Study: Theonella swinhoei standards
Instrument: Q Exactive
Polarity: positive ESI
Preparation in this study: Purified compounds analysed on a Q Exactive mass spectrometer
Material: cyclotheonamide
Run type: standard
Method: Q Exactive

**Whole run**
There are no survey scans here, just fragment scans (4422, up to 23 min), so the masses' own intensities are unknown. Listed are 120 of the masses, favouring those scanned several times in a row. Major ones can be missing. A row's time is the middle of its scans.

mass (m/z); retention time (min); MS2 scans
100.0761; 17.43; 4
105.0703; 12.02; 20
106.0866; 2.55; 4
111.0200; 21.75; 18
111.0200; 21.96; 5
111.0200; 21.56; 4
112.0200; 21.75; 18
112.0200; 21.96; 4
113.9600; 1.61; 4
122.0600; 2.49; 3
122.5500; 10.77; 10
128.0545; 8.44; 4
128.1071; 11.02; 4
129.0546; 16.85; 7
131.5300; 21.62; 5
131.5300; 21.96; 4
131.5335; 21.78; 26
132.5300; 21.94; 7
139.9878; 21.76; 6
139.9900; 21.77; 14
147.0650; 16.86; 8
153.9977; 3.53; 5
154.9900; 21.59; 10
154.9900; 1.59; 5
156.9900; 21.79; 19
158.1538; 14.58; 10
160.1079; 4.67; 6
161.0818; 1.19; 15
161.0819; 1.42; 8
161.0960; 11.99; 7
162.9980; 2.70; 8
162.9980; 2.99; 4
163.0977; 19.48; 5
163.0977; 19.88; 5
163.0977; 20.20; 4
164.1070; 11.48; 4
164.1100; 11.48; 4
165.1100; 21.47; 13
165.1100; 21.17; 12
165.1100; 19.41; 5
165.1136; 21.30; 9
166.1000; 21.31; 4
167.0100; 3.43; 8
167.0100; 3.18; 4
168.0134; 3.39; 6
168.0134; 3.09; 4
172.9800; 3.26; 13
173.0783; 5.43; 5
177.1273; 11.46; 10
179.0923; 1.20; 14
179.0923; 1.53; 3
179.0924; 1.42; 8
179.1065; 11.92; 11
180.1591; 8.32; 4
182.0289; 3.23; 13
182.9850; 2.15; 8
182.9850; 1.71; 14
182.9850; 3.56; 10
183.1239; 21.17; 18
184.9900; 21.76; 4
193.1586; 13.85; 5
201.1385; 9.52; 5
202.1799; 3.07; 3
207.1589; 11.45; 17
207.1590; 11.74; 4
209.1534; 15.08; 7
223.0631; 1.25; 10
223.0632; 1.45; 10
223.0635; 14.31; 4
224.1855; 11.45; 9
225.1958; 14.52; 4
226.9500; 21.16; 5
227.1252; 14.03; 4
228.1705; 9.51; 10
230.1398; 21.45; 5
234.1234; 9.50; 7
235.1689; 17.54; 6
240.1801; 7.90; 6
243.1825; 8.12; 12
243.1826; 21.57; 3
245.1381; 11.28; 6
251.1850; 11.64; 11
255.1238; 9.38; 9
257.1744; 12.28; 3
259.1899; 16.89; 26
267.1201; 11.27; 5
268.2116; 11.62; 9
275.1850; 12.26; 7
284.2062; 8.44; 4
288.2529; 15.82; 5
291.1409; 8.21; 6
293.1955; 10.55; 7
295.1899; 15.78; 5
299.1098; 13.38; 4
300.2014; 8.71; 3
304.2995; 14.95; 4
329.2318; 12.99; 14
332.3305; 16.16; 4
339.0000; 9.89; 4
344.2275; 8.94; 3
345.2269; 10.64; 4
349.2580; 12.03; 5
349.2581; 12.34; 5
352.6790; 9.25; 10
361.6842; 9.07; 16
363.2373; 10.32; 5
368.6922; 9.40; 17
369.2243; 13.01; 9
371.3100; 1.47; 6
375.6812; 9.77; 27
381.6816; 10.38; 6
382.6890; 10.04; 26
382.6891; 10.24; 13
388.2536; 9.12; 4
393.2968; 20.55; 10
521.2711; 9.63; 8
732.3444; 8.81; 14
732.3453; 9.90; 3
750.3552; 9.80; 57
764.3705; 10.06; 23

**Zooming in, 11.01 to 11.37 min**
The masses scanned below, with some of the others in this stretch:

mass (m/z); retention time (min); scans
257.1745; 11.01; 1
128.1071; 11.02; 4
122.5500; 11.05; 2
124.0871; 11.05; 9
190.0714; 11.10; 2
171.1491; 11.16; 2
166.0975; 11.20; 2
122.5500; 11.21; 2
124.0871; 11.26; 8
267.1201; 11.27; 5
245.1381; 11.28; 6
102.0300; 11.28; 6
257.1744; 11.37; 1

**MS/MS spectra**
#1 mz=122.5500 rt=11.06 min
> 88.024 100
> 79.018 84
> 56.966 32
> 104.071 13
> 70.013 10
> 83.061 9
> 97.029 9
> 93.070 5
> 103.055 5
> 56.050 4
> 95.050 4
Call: No confident match or formula.

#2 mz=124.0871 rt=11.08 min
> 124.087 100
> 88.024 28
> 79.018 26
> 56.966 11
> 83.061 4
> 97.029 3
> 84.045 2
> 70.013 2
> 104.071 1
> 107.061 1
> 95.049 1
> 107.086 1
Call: Best ion formula, uncertain: C6H10N3+. This spectrum alone may not be enough to confirm it.

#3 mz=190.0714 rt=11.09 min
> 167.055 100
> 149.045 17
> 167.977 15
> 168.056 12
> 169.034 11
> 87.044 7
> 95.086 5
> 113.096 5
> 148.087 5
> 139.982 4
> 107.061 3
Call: Likely siloxane background ion. (p = 0.95)

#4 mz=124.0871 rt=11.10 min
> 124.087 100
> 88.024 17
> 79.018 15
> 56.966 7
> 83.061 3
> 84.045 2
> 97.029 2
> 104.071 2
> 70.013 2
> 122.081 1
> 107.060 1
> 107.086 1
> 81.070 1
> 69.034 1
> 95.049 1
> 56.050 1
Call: The ion is C6H10N3+. May be an in-source fragment.

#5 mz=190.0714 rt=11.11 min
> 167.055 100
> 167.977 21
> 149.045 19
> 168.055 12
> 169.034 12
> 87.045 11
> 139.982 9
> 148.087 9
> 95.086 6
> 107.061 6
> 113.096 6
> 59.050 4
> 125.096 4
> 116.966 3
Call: Likely siloxane background ion. (p = 0.95)

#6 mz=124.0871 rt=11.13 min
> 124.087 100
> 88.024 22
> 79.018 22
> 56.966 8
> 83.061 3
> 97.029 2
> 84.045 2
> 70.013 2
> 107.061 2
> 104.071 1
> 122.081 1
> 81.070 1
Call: The ion is C6H10N3+. May be an in-source fragment.

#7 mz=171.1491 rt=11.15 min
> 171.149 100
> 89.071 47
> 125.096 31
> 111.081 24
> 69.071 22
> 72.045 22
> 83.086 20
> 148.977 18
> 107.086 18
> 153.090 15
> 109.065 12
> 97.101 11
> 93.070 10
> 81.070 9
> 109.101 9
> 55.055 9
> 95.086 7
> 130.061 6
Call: Likely formula C9H18N2O ([M+H]+, ion C9H19N2O+). A better scan would help confirm this. (p = 0.76).
Annotated peaks: m/z 55.055 C4H7+; m/z 69.071 C5H9+; m/z 72.045 C3H6NO+ (C6H13N lost); m/z 81.070 C6H9+ (C3H10N2O lost); m/z 83.086 C6H11+ (C3H8N2O lost); m/z 89.071 C3H9N2O+ (C6H10 lost); m/z 93.070 C7H9+; m/z 95.086 C7H11+ (C2H8N2O lost); m/z 97.101 C7H13+ (C2H6N2O lost); m/z 107.086 C8H11+; m/z 109.101 C8H13+ (CH6N2O lost); m/z 111.081 C7H11O+ (C2H8N2 lost); m/z 125.096 C8H13O+ (CH6N2 lost); m/z 171.149 precursor

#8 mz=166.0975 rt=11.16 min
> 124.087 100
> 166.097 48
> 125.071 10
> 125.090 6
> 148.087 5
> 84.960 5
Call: Likely formula C8H11N3O ([M+H]+, ion C8H12N3O+). (p = 0.99). Likely class: Organonitrogen compounds.
Annotated peaks: m/z 124.087 C6H10N3+ (C2H2O lost); m/z 125.071 C6H9N2O+ (C2H3N lost); m/z 148.087 C8H10N3+ (H2O lost); m/z 166.097 precursor
Chance of each structure for C8H11N3O [M+H]+: N-(4,6-dimethylpyrimidin-2-yl)acetamide, CC(=O)Nc1nc(C)cc(C)n1 0.05; N-(2,5-dimethylpyrimidin-4-yl)acetamide, CC(=O)Nc1nc(C)ncc1C (in silico) 0.05; other 0.90

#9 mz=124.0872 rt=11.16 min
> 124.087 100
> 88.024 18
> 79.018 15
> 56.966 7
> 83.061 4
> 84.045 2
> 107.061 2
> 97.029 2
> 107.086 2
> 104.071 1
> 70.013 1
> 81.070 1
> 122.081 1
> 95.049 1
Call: The ion is C6H10N3+. May be an in-source fragment.

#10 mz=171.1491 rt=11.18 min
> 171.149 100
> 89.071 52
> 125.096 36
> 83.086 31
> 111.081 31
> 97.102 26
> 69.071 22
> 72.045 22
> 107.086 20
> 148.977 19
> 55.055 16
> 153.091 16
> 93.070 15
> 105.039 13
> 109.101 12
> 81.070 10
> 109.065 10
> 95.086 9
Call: Ranked ion formulas (unconfirmed): C9H19N2O+ 0.51. Top candidate: [M+H]+ of C9H18N2O. If C9H19N2O+: fragment formulas: 125.096 C8H13O+, 111.081 C7H11O+, 109.101 C8H13+, 107.086 C8H11+, 97.102 C7H13+, 95.086 C7H11+, 93.070 C7H9+, 89.071 C3H9N2O+, 83.086 C6H11+, 81.070 C6H9+, 72.045 C3H6NO+, 69.071 C5H9+, 55.055 C4H7+.

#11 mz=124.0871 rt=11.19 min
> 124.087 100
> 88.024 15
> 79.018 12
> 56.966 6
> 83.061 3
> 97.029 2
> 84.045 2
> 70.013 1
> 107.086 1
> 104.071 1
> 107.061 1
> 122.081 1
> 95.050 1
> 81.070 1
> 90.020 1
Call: The ion is C6H10N3+. May be an in-source fragment.

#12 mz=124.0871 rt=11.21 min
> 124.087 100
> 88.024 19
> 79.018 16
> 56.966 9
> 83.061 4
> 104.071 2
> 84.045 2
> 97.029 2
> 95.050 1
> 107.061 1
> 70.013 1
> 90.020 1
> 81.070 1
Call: The ion is C6H10N3+. May be an in-source fragment.

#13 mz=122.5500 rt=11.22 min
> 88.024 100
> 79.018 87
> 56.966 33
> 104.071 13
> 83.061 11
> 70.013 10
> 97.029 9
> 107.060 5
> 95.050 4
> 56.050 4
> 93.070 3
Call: Unknown.

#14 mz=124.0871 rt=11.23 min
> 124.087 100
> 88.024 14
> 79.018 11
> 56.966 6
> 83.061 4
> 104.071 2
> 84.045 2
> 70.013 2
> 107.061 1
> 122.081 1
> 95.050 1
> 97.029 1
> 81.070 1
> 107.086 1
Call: The ion is C6H10N3+. May be an in-source fragment.

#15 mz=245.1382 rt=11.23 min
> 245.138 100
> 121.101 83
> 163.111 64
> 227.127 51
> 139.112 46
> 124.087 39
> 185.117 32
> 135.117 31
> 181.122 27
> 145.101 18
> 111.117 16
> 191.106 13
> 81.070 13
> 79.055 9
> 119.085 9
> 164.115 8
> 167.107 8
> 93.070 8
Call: Likely formula C12H20O5 ([M+H]+, ion C12H21O5+). (p = 0.93).
Annotated peaks: m/z 79.055 C6H7+; m/z 81.070 C6H9+; m/z 93.070 C7H9+; m/z 111.117 C8H15+; m/z 119.085 C9H11+; m/z 121.101 C9H13+; m/z 135.117 C10H15+; m/z 139.112 C9H15O+; m/z 145.101 C11H13+; m/z 163.111 C11H15O+; m/z 167.107 C10H15O2+ (C2H6O3 lost); m/z 181.122 C11H17O2+ (CH2O2 + H2O lost); m/z 185.117 C10H17O3+ (C2H4O2 lost); m/z 245.138 precursor
Chance of each structure for C12H20O5 [M+H]+: Pandangolide 1a, CC1CCCCCC(O)C(=O)C(O)CC(=O)O1 0.08; 6-[5-(carboxymethyl)oxolan-2-yl]hexanoic acid, O=C(O)CCCCCC1CCC(CC(=O)O)O1 0.05; O=C(O)CCCCCCCC1OC(=O)CC1O 0.03; other 0.84

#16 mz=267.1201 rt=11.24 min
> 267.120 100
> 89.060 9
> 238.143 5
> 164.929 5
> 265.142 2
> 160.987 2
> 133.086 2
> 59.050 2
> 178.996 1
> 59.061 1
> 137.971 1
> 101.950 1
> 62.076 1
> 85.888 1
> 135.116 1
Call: Elutes with scan 15, and the two masses fit one molecule, C12H20O5, as [M+H]+ there and [M+Na]+ here. The ion is then C12H20NaO5+.

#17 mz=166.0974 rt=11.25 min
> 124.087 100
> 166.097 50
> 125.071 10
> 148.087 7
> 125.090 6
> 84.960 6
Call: Likely formula C8H11N3O ([M+H]+, ion C8H12N3O+). (p = 0.99). Likely class: Organonitrogen compounds.
Annotated peaks: m/z 124.087 C6H10N3+ (C2H2O lost); m/z 125.071 C6H9N2O+ (C2H3N lost); m/z 148.087 C8H10N3+ (H2O lost); m/z 166.097 precursor
Chance of each structure for C8H11N3O [M+H]+: N-(4,6-dimethylpyrimidin-2-yl)acetamide, CC(=O)Nc1nc(C)cc(C)n1 0.05; N-(2,5-dimethylpyrimidin-4-yl)acetamide, CC(=O)Nc1nc(C)ncc1C (in silico) 0.05; other 0.90

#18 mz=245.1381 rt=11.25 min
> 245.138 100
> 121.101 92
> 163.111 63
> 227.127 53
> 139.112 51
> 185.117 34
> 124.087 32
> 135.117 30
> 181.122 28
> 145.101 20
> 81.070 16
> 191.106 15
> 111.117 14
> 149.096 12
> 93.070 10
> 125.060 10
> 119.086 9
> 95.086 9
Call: Likely formula C12H20O5 ([M+H]+, ion C12H21O5+). (p = 0.93).
Annotated peaks: m/z 81.070 C6H9+; m/z 93.070 C7H9+; m/z 95.086 C7H11+; m/z 111.117 C8H15+; m/z 119.086 C9H11+; m/z 121.101 C9H13+; m/z 125.060 C7H9O2+; m/z 135.117 C10H15+; m/z 139.112 C9H15O+; m/z 145.101 C11H13+; m/z 149.096 C10H13O+; m/z 163.111 C11H15O+; m/z 181.122 C11H17O2+ (CH2O2 + H2O lost); m/z 191.106 C12H15O2+ (3 H2O lost); m/z 227.127 C12H19O4+ (H2O lost); m/z 245.138 precursor
Chance of each structure for C12H20O5 [M+H]+: Pandangolide 1a, CC1CCCCCC(O)C(=O)C(O)CC(=O)O1 0.08; 6-[5-(carboxymethyl)oxolan-2-yl]hexanoic acid, O=C(O)CCCCCC1CCC(CC(=O)O)O1 0.05; O=C(O)CCCCCCCC1OC(=O)CC1O 0.03; other 0.84

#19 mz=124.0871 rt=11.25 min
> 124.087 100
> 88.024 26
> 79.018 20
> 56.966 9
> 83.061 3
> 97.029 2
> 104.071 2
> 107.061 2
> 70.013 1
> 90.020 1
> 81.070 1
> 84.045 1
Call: The ion is C6H10N3+. May be an in-source fragment.

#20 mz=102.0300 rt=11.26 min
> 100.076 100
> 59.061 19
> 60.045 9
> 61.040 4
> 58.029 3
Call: No annotation.

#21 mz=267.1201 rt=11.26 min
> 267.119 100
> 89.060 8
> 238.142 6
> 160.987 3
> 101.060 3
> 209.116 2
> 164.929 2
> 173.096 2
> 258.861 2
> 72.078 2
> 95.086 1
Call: Elutes with scan 15, and the two masses fit one molecule, C12H20O5, as [M+H]+ there and [M+Na]+ here. Without that clue: By mass alone: 101.060 C5H9O2+, 95.086 C7H11+, 89.060 C4H9O2+. Commonly read as 89.060 (polyethylene glycol unit), though other structures fit.

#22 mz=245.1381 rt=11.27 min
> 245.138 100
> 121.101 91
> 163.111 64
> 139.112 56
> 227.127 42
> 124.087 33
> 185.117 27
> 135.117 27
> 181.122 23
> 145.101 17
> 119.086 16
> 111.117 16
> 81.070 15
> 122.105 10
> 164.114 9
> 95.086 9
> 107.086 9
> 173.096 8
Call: Likely formula C12H20O5 ([M+H]+, ion C12H21O5+). (p = 0.93).
Annotated peaks: m/z 81.070 C6H9+; m/z 95.086 C7H11+; m/z 107.086 C8H11+; m/z 111.117 C8H15+; m/z 119.086 C9H11+; m/z 121.101 C9H13+; m/z 135.117 C10H15+; m/z 139.112 C9H15O+; m/z 145.101 C11H13+; m/z 163.111 C11H15O+; m/z 173.096 C12H13O+; m/z 181.122 C11H17O2+ (CH2O2 + H2O lost); m/z 185.117 C10H17O3+ (C2H4O2 lost); m/z 245.138 precursor
Chance of each structure for C12H20O5 [M+H]+: Pandangolide 1a, CC1CCCCCC(O)C(=O)C(O)CC(=O)O1 0.08; 6-[5-(carboxymethyl)oxolan-2-yl]hexanoic acid, O=C(O)CCCCCC1CCC(CC(=O)O)O1 0.05; O=C(O)CCCCCCCC1OC(=O)CC1O 0.03; other 0.84

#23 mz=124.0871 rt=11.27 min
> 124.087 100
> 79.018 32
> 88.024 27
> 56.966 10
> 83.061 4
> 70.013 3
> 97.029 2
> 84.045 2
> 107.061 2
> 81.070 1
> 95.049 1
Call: The ion is C6H10N3+. May be an in-source fragment.

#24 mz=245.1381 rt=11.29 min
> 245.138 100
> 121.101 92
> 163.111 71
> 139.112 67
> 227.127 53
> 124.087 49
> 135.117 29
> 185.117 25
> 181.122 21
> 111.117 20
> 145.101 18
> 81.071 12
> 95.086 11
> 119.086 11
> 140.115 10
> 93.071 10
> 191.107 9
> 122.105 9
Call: Likely formula C12H20O5 ([M+H]+, ion C12H21O5+). (p = 0.92).
Annotated peaks: m/z 81.071 C6H9+; m/z 93.071 C7H9+; m/z 95.086 C7H11+; m/z 111.117 C8H15+; m/z 119.086 C9H11+; m/z 121.101 C9H13+; m/z 135.117 C10H15+; m/z 139.112 C9H15O+; m/z 145.101 C11H13+; m/z 163.111 C11H15O+; m/z 181.122 C11H17O2+ (CH2O2 + H2O lost); m/z 185.117 C10H17O3+ (C2H4O2 lost); m/z 191.107 C12H15O2+ (3 H2O lost); m/z 245.138 precursor
Chance of each structure for C12H20O5 [M+H]+: Pandangolide 1a, CC1CCCCCC(O)C(=O)C(O)CC(=O)O1 0.08; 6-[5-(carboxymethyl)oxolan-2-yl]hexanoic acid, O=C(O)CCCCCC1CCC(CC(=O)O)O1 0.05; O=C(O)CCCCCCCC1OC(=O)CC1O 0.03; other 0.84

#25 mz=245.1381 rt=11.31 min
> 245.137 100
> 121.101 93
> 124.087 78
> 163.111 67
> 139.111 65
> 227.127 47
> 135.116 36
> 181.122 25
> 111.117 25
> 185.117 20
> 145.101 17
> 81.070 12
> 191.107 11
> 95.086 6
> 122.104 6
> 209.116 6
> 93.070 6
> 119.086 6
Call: Likely formula C12H20O5 ([M+H]+, ion C12H21O5+). (p = 0.91).
Annotated peaks: m/z 81.070 C6H9+; m/z 93.070 C7H9+; m/z 95.086 C7H11+; m/z 111.117 C8H15+; m/z 119.086 C9H11+; m/z 121.101 C9H13+; m/z 135.116 C10H15+; m/z 139.111 C9H15O+; m/z 145.101 C11H13+; m/z 163.111 C11H15O+; m/z 185.117 C10H17O3+ (C2H4O2 lost); m/z 191.107 C12H15O2+ (3 H2O lost); m/z 245.137 precursor
Chance of each structure for C12H20O5 [M+H]+: Pandangolide 1a, CC1CCCCCC(O)C(=O)C(O)CC(=O)O1 0.08; 6-[5-(carboxymethyl)oxolan-2-yl]hexanoic acid, O=C(O)CCCCCC1CCC(CC(=O)O)O1 0.05; O=C(O)CCCCCCCC1OC(=O)CC1O 0.03; other 0.84

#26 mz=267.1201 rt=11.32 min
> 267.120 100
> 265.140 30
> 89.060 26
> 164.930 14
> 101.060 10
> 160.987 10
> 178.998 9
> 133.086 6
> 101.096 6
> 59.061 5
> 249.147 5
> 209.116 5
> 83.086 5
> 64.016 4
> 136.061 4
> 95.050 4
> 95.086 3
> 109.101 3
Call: Comes out with scan 15, and together they fit one molecule, C12H20O5, as [M+H]+ there and [M+Na]+ here. So this ion is probably C12H20NaO5+.

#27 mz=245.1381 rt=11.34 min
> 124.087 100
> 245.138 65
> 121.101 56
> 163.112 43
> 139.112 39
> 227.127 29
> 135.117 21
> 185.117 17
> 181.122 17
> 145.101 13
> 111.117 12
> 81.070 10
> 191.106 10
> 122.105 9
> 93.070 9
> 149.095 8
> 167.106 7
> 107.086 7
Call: Likely formula C12H20O5 ([M+H]+, ion C12H21O5+). (p = 0.91).
Annotated peaks: m/z 81.070 C6H9+; m/z 93.070 C7H9+; m/z 107.086 C8H11+; m/z 111.117 C8H15+; m/z 121.101 C9H13+; m/z 135.117 C10H15+; m/z 139.112 C9H15O+; m/z 145.101 C11H13+; m/z 163.112 C11H15O+; m/z 167.106 C10H15O2+ (C2H6O3 lost); m/z 181.122 C11H17O2+ (CH2O2 + H2O lost); m/z 185.117 C10H17O3+ (C2H4O2 lost); m/z 245.138 precursor
Chance of each structure for C12H20O5 [M+H]+: Pandangolide 1a, CC1CCCCCC(O)C(=O)C(O)CC(=O)O1 0.08; 6-[5-(carboxymethyl)oxolan-2-yl]hexanoic acid, O=C(O)CCCCCC1CCC(CC(=O)O)O1 0.05; O=C(O)CCCCCCCC1OC(=O)CC1O 0.03; other 0.84

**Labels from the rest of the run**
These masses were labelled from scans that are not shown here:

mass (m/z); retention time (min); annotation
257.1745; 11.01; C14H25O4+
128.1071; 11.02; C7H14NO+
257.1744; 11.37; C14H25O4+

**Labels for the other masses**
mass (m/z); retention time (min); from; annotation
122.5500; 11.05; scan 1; no label
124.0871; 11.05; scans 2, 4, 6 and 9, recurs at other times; tentatively C6H10N3+ (perhaps background, or a peak's tail)
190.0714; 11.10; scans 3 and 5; probably a siloxane background ion
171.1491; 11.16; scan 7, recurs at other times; probably C9H18N2O [M+H]+ (perhaps background, or a peak's tail)
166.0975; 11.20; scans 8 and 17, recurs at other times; probably C8H11N3O [M+H]+ (perhaps background, or a peak's tail)
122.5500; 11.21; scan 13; no label
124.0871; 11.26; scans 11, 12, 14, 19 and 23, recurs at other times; probably C6H10N3+ (perhaps background, or a peak's tail)
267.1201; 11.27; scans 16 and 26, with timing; probably [M+Na]+ of the molecule that gives 245.1381 (C12H20O5)
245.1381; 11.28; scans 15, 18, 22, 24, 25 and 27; probably C12H20O5 [M+H]+
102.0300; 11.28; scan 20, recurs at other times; no label (perhaps background, or a peak's tail)

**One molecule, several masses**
- At 11.28 min, 2 masses probably come from one molecule, C12H20O5: 245.1381 [M+H]+ and 267.1201 [M+Na]+.